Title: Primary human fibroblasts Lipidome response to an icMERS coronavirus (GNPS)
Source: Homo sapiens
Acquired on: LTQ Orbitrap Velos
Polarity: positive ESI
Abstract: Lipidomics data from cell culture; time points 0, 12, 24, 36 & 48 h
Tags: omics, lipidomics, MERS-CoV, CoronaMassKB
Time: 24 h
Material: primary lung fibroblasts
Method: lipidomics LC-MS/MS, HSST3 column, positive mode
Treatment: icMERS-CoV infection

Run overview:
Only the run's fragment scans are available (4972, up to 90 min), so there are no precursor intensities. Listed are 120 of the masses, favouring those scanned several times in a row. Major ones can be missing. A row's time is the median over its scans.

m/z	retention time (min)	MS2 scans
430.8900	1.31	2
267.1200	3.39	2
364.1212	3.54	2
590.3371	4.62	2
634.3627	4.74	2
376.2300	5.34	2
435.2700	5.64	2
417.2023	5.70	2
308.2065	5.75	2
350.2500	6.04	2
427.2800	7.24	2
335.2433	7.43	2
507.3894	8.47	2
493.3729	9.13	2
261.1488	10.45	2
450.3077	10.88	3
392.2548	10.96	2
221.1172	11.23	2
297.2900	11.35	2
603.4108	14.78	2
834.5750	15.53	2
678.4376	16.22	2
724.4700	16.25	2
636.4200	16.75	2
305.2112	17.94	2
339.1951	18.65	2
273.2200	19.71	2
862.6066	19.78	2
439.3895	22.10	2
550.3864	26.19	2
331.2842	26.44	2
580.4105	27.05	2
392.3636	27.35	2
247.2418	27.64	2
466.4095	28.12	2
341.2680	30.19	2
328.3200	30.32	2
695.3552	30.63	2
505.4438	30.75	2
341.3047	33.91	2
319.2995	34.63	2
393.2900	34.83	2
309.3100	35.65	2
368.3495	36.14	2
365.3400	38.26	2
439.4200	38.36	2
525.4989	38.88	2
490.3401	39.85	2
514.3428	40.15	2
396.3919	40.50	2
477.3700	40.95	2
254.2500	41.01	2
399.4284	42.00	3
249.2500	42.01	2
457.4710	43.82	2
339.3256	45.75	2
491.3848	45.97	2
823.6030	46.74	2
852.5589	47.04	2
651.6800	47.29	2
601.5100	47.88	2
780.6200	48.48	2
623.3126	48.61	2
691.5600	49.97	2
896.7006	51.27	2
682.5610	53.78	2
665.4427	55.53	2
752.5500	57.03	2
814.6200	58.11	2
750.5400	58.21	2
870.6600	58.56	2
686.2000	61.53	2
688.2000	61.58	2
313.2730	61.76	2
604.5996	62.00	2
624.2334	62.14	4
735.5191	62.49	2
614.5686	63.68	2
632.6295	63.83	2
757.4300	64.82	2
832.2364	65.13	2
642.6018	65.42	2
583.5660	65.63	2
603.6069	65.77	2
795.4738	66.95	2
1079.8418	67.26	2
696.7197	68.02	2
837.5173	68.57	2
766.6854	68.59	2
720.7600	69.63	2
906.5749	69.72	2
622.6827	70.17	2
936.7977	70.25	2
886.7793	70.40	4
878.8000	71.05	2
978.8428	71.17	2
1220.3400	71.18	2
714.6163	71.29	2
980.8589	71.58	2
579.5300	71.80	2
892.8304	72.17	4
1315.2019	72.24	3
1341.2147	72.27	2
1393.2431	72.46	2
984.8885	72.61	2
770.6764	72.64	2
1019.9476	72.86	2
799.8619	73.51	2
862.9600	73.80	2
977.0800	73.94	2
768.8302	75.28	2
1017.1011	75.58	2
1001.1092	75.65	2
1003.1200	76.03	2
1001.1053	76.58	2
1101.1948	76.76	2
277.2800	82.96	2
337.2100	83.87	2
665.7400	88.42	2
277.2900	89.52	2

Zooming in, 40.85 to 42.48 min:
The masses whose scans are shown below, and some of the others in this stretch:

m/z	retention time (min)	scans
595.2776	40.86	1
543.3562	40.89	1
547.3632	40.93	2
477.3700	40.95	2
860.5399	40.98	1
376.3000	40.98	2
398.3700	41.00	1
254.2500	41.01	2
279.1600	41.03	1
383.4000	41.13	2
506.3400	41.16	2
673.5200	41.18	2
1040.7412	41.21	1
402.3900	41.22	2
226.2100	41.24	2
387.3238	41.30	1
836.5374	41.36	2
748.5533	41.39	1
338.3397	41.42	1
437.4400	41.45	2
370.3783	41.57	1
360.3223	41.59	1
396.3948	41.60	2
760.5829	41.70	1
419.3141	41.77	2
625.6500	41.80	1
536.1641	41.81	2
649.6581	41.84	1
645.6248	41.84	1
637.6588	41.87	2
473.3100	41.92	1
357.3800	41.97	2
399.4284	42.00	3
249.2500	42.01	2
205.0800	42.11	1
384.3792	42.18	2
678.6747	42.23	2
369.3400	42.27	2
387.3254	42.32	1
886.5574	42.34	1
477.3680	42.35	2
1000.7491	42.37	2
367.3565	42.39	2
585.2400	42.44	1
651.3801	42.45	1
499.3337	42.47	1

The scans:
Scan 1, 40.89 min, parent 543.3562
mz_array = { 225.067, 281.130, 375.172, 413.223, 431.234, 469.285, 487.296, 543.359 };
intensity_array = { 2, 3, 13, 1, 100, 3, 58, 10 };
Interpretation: C33H52O4P+; most likely C33H51O4P as [M+H]+. No structure assigned.
Fragment ions:
543.359: C33H52O4P+ (precursor)
487.296: C29H44O4P+ (loss of C4H8)
431.234: C25H36O4P+ (loss of C8H16)
375.172: C21H28O4P+ (loss of C12H24)

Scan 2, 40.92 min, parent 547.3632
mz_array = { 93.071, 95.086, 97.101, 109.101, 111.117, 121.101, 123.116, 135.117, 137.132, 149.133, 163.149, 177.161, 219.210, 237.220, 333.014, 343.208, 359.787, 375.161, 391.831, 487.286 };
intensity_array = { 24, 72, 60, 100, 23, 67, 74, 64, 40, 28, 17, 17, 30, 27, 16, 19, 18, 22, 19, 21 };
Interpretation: Low-mass fragments fit 163.149 C12H19+, 149.133 C11H17+, 111.117 C8H15+, 97.101 C7H13+, 95.086 C7H11+, 93.071 C7H9+. Formula: undetermined. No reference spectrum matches.

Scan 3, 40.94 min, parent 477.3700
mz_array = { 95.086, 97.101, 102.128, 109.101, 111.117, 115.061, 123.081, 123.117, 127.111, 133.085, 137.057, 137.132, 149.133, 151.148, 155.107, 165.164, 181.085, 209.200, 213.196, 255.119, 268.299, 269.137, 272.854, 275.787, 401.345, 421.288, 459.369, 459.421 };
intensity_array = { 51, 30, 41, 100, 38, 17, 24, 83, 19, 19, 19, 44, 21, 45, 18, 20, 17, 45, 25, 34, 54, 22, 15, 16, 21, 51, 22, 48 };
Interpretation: Low-mass fragments fit 165.164 C12H21+, 149.133 C11H17+, 111.117 C8H15+, 109.101 C8H13+, 102.128 C6H16N+, 97.101 C7H13+, 95.086 C7H11+. Ranked ion formulas (unconfirmed): C28H49N2O4+ 0.11. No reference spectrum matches.

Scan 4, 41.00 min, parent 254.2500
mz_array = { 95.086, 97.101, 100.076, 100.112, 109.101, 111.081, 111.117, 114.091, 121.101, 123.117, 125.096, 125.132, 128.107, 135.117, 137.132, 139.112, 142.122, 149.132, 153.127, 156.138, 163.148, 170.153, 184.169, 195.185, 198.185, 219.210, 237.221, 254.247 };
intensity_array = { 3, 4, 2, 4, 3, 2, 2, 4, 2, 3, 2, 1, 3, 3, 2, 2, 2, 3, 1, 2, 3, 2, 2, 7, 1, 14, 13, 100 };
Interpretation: Tentative composition C16H32NO+. This scan alone may not settle the call.
Fragment ions:
254.247: C16H32NO+ (precursor)
237.221: C16H29O+ (loss of NH3)
219.210: C16H27+ (loss of H2O + NH3)
198.185: C12H24NO+ (loss of C4H8)
184.169: C11H22NO+ (loss of C5H10)
170.153: C10H20NO+ (loss of C6H12)
156.138: C9H18NO+ (loss of C7H14)
153.127: C10H17O+ (loss of C6H15N)
142.122: C8H16NO+ (loss of C8H16)
139.112: C9H15O+ (loss of C7H17N)
137.132: C10H17+ (loss of C6H15NO)
135.117: C10H15+
128.107: C7H14NO+ (loss of C9H18)
125.132: C9H17+ (loss of C7H15NO)
125.096: C8H13O+ (loss of C8H19N)
123.117: C9H15+ (loss of C7H17NO)
121.101: C9H13+
114.091: C6H12NO+ (loss of C10H20)
111.117: C8H15+ (loss of C8H17NO)
111.081: C7H11O+ (loss of C9H21N)
109.101: C8H13+ (loss of C8H19NO)
100.112: C6H14N+ (loss of C10H18O)
100.076: C5H10NO+ (loss of C11H22)
97.101: C7H13+ (loss of C9H19NO)
95.086: C7H11+ (loss of C9H21NO)

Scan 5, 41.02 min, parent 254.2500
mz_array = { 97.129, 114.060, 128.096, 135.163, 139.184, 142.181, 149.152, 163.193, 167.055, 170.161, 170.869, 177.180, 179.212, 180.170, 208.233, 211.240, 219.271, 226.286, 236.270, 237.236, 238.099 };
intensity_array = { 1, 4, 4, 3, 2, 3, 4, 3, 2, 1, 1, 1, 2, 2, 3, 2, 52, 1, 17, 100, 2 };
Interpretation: Tentative composition C16H32NO+. This scan alone may not settle the call. Some main peaks are unassigned, so the spectrum may be mixed.

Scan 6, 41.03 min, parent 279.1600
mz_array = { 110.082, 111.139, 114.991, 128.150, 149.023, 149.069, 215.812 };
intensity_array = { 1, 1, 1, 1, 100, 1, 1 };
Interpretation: Tentative composition C16H23O4+.
Fragment ions:
149.023: C8H5O3+ (loss of C8H18O)
Possible structures for C16H22O4 [M+H]+ (probability):
18% Dibutyl phthalate, CCCCOC(=O)c1ccccc1C(=O)OCCCC
3% Octyl hydrogen phthalate, CCCCCCCCOC(=O)c1ccccc1C(=O)O
3% Diisobutyl phthalate, CC(C)COC(=O)c1ccccc1C(=O)OCC(C)C
76% something else

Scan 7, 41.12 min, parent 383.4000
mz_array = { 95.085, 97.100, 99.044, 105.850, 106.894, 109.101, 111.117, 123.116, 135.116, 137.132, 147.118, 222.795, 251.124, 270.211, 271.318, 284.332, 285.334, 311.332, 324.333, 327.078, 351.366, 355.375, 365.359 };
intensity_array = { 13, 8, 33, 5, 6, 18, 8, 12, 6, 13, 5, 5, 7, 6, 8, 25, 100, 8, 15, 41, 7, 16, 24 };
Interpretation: Low-mass fragments fit 111.117 C8H15+, 97.100 C7H13+. Formula: undetermined. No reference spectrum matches.

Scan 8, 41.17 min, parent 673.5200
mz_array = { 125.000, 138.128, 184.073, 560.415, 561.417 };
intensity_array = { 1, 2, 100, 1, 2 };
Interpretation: C37H74N2O6P+; most likely C37H73N2O6P as [M+H]+. No structure assigned.
Fragment ions:
184.073: C5H15NO4P+

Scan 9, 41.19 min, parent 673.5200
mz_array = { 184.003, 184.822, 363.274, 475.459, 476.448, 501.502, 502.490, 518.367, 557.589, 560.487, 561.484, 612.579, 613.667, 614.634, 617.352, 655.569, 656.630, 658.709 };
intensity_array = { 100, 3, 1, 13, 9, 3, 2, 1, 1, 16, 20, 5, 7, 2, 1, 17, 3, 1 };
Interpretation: Tentative composition C37H74N2O6P+. This scan alone may not settle the call.

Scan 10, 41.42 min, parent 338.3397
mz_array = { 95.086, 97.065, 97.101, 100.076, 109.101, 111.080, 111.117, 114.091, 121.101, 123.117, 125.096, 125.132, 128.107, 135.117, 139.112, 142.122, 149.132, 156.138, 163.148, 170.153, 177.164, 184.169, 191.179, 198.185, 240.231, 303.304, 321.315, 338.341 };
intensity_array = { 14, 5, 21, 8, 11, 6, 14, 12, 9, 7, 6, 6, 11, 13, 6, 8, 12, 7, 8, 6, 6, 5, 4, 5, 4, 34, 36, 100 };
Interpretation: A weak lead: FA 22:1 amide, C22H43NO, [M+H]+.
Fragment ions:
338.341: C22H44NO+ (precursor)
321.315: C22H41O+ (loss of NH3)
303.304: C22H39+ (loss of H2O + NH3)
240.231: C15H30NO+ (loss of C7H14)
198.185: C12H24NO+ (loss of C10H20)
184.169: C11H22NO+ (loss of C11H22)
177.164: C13H21+
170.153: C10H20NO+ (loss of C12H24)
163.148: C12H19+
156.138: C9H18NO+ (loss of C13H26)
149.132: C11H17+
142.122: C8H16NO+ (loss of C14H28)
139.112: C9H15O+ (loss of C13H29N)
135.117: C10H15+
128.107: C7H14NO+
125.132: C9H17+
125.096: C8H13O+
123.117: C9H15+
121.101: C9H13+
114.091: C6H12NO+
111.117: C8H15+
111.080: C7H11O+
109.101: C8H13+
100.076: C5H10NO+
97.101: C7H13+
97.065: C6H9O+
95.086: C7H11+

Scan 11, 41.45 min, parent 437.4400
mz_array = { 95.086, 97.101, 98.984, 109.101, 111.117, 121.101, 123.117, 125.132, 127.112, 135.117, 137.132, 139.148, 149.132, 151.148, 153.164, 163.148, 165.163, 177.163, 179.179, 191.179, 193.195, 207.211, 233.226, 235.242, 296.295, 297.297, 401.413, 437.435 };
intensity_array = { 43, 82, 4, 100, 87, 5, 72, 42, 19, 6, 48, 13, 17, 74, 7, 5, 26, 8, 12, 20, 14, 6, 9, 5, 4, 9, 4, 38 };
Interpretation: C29H57O2+; most likely C29H56O2 as [M+H]+. No structure assigned.
Fragment ions:
437.435: C29H57O2+ (precursor)
401.413: C29H53+ (loss of 2 H2O)
235.242: C17H31+
233.226: C17H29+
207.211: C15H27+
193.195: C14H25+
191.179: C14H23+
179.179: C13H23+
177.163: C13H21+
165.163: C12H21+
163.148: C12H19+
153.164: C11H21+
151.148: C11H19+
149.132: C11H17+
139.148: C10H19+
137.132: C10H17+
135.117: C10H15+
127.112: C8H15O+
125.132: C9H17+
123.117: C9H15+
121.101: C9H13+
111.117: C8H15+
109.101: C8H13+
97.101: C7H13+
95.086: C7H11+

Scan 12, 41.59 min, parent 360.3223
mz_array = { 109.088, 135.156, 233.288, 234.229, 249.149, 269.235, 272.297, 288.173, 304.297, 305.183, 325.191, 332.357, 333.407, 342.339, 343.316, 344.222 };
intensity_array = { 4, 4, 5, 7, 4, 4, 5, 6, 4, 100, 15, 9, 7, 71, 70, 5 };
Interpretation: Tentative composition C22H43NNaO+. This ion alone may not settle the call.

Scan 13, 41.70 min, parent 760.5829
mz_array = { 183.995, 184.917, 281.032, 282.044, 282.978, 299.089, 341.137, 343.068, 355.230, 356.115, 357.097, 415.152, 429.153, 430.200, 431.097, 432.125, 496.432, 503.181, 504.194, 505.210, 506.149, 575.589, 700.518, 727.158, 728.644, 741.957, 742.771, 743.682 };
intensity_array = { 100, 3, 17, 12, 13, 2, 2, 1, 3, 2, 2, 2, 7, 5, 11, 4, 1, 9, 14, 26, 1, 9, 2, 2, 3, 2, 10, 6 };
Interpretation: A weak lead: PC 34:1, C42H82NO8P, [M+H]+.

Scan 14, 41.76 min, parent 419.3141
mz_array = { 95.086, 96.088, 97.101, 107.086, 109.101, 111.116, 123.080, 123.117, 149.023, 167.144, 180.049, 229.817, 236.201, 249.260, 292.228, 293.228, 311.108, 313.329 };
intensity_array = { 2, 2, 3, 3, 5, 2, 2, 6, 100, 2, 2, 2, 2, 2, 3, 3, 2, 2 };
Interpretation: C26H43O4+; most likely C26H42O4 as [M+H]+. No structure assigned.
Fragment ions:
149.023: C8H5O3+
123.117: C9H15+
109.101: C8H13+

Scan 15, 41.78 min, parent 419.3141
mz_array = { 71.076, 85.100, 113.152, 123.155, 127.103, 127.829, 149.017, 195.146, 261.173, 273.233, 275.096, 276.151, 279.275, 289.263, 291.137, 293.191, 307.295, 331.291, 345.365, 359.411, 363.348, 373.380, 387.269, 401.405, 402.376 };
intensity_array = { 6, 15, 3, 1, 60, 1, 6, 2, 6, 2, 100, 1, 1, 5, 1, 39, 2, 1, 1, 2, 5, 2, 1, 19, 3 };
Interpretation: Ion formula C26H43O4+; adduct and structure open. This scan alone may not settle the call. Some main peaks are unassigned, so the spectrum may be mixed.

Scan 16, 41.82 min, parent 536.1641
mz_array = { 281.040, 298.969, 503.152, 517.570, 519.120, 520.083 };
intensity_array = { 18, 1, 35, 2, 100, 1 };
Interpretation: Likely siloxane background ion. This scan alone may not settle the call.

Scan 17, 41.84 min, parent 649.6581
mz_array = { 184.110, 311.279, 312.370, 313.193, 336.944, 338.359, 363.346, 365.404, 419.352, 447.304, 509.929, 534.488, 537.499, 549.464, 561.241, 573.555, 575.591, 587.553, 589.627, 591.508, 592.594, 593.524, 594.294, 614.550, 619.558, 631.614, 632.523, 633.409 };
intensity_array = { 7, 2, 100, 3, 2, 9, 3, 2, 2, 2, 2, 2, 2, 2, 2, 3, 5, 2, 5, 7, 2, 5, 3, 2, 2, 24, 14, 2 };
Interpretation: Tentative composition C42H85N2O2+. This scan alone may not settle the call. Some main peaks are unassigned, so the spectrum may be mixed.

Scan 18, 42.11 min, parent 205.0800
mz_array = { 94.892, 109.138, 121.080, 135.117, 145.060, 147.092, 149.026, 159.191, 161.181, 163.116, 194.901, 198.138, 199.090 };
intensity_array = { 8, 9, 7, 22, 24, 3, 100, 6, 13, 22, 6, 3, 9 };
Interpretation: Losses from the precursor: C2H4O2 to 145.060. Formula: undetermined. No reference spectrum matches.

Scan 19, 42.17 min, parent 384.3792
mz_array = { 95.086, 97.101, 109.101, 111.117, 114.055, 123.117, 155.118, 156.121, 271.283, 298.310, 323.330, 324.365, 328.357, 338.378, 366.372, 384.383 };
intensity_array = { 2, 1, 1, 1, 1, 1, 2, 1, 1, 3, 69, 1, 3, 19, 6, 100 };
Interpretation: C24H50NO2+; most likely C24H49NO2 as [M+H]+. No structure assigned.
Fragment ions:
384.383: C24H50NO2+ (precursor)
366.372: C24H48NO+ (loss of H2O)
338.378: C23H48N+ (loss of CH2O2)
323.330: C22H43O+ (loss of C2H7NO)

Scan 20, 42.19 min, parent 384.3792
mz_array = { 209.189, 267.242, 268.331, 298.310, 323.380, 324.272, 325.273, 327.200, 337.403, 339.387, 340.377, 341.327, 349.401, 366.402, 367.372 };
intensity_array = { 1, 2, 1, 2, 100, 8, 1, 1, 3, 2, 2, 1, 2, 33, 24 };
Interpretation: Ion formula C24H50NO2+; adduct and structure open. This scan alone may not settle the call. Some main peaks are unassigned, so the spectrum may be mixed.

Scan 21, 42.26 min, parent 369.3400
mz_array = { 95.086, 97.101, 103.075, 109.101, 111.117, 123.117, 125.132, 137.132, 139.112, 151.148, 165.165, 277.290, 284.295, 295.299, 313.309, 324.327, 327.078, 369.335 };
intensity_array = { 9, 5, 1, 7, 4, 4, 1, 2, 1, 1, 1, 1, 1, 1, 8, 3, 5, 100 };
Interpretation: Ion formula C23H45O3+; adduct and structure open.
Fragment ions:
369.335: C23H45O3+ (precursor)
313.309: C20H41O2+ (loss of C3H4O)
295.299: C20H39O+ (loss of C3H6O2)
277.290: C20H37+ (loss of C3H8O3)
165.165: C12H21+
151.148: C11H19+
139.112: C9H15O+
137.132: C10H17+
125.132: C9H17+
123.117: C9H15+
111.117: C8H15+
109.101: C8H13+
103.075: C5H11O2+
97.101: C7H13+
95.086: C7H11+

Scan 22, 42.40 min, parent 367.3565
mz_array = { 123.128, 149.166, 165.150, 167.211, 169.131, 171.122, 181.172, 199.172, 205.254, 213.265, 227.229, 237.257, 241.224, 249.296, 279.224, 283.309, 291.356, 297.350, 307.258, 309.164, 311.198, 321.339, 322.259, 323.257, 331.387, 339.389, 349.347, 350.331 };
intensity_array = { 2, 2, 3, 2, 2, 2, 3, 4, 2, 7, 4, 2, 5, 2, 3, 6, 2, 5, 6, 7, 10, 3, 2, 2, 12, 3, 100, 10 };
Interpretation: A weak lead: FA 24:1, C24H46O2, [M+H]+.
Fragment ions:
349.347: C24H45O+ (loss of H2O)
297.350: C21H45+ (loss of C3H2O2)

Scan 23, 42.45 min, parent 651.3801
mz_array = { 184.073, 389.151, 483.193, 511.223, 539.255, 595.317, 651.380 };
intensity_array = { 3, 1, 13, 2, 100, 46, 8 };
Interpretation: Losses from the precursor: C4H8 to 595.317. Ranked ion formulas (unconfirmed): C39H56O6P+ 0.11. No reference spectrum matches.

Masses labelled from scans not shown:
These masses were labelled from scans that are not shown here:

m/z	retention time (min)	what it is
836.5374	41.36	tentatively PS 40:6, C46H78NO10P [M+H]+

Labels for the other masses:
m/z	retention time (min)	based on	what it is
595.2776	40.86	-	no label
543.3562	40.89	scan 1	probably C33H51O4P [M+H]+
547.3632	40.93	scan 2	no label
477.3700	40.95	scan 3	no label
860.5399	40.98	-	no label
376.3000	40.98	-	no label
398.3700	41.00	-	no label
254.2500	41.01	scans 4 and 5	tentatively C16H32NO+
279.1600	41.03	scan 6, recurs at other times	tentatively C16H23O4+ (perhaps background, or a peak's tail)
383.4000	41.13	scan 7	no label
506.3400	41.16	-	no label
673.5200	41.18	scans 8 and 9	probably C37H73N2O6P [M+H]+
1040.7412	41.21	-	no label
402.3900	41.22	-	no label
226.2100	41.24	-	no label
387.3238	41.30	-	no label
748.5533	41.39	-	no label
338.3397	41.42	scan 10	tentatively FA 22:1 amide, C22H43NO [M+H]+, usually a lab contaminant
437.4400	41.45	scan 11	probably C29H56O2 [M+H]+
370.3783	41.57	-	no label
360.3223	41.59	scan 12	tentatively C22H43NNaO+
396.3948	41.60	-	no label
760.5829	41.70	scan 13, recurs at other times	tentatively PC 34:1, C42H82NO8P [M+H]+ (perhaps background, or a peak's tail)
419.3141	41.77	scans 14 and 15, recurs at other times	probably C26H42O4 [M+H]+ (perhaps background, or a peak's tail)
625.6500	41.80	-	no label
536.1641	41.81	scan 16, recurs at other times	probably a siloxane background ion (perhaps background, or a peak's tail)
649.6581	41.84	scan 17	tentatively C42H85N2O2+ (the spectrum may be mixed)
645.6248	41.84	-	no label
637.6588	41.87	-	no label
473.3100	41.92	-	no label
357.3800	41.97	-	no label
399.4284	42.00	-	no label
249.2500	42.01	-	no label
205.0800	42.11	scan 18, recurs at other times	no label (perhaps background, or a peak's tail)
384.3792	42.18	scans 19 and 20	probably C24H49NO2 [M+H]+
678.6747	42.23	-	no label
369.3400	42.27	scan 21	C23H45O3+
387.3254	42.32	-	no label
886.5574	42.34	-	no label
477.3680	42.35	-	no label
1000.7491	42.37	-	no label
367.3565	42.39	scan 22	tentatively FA 24:1, C24H46O2 [M+H]+
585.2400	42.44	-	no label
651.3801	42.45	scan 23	no label
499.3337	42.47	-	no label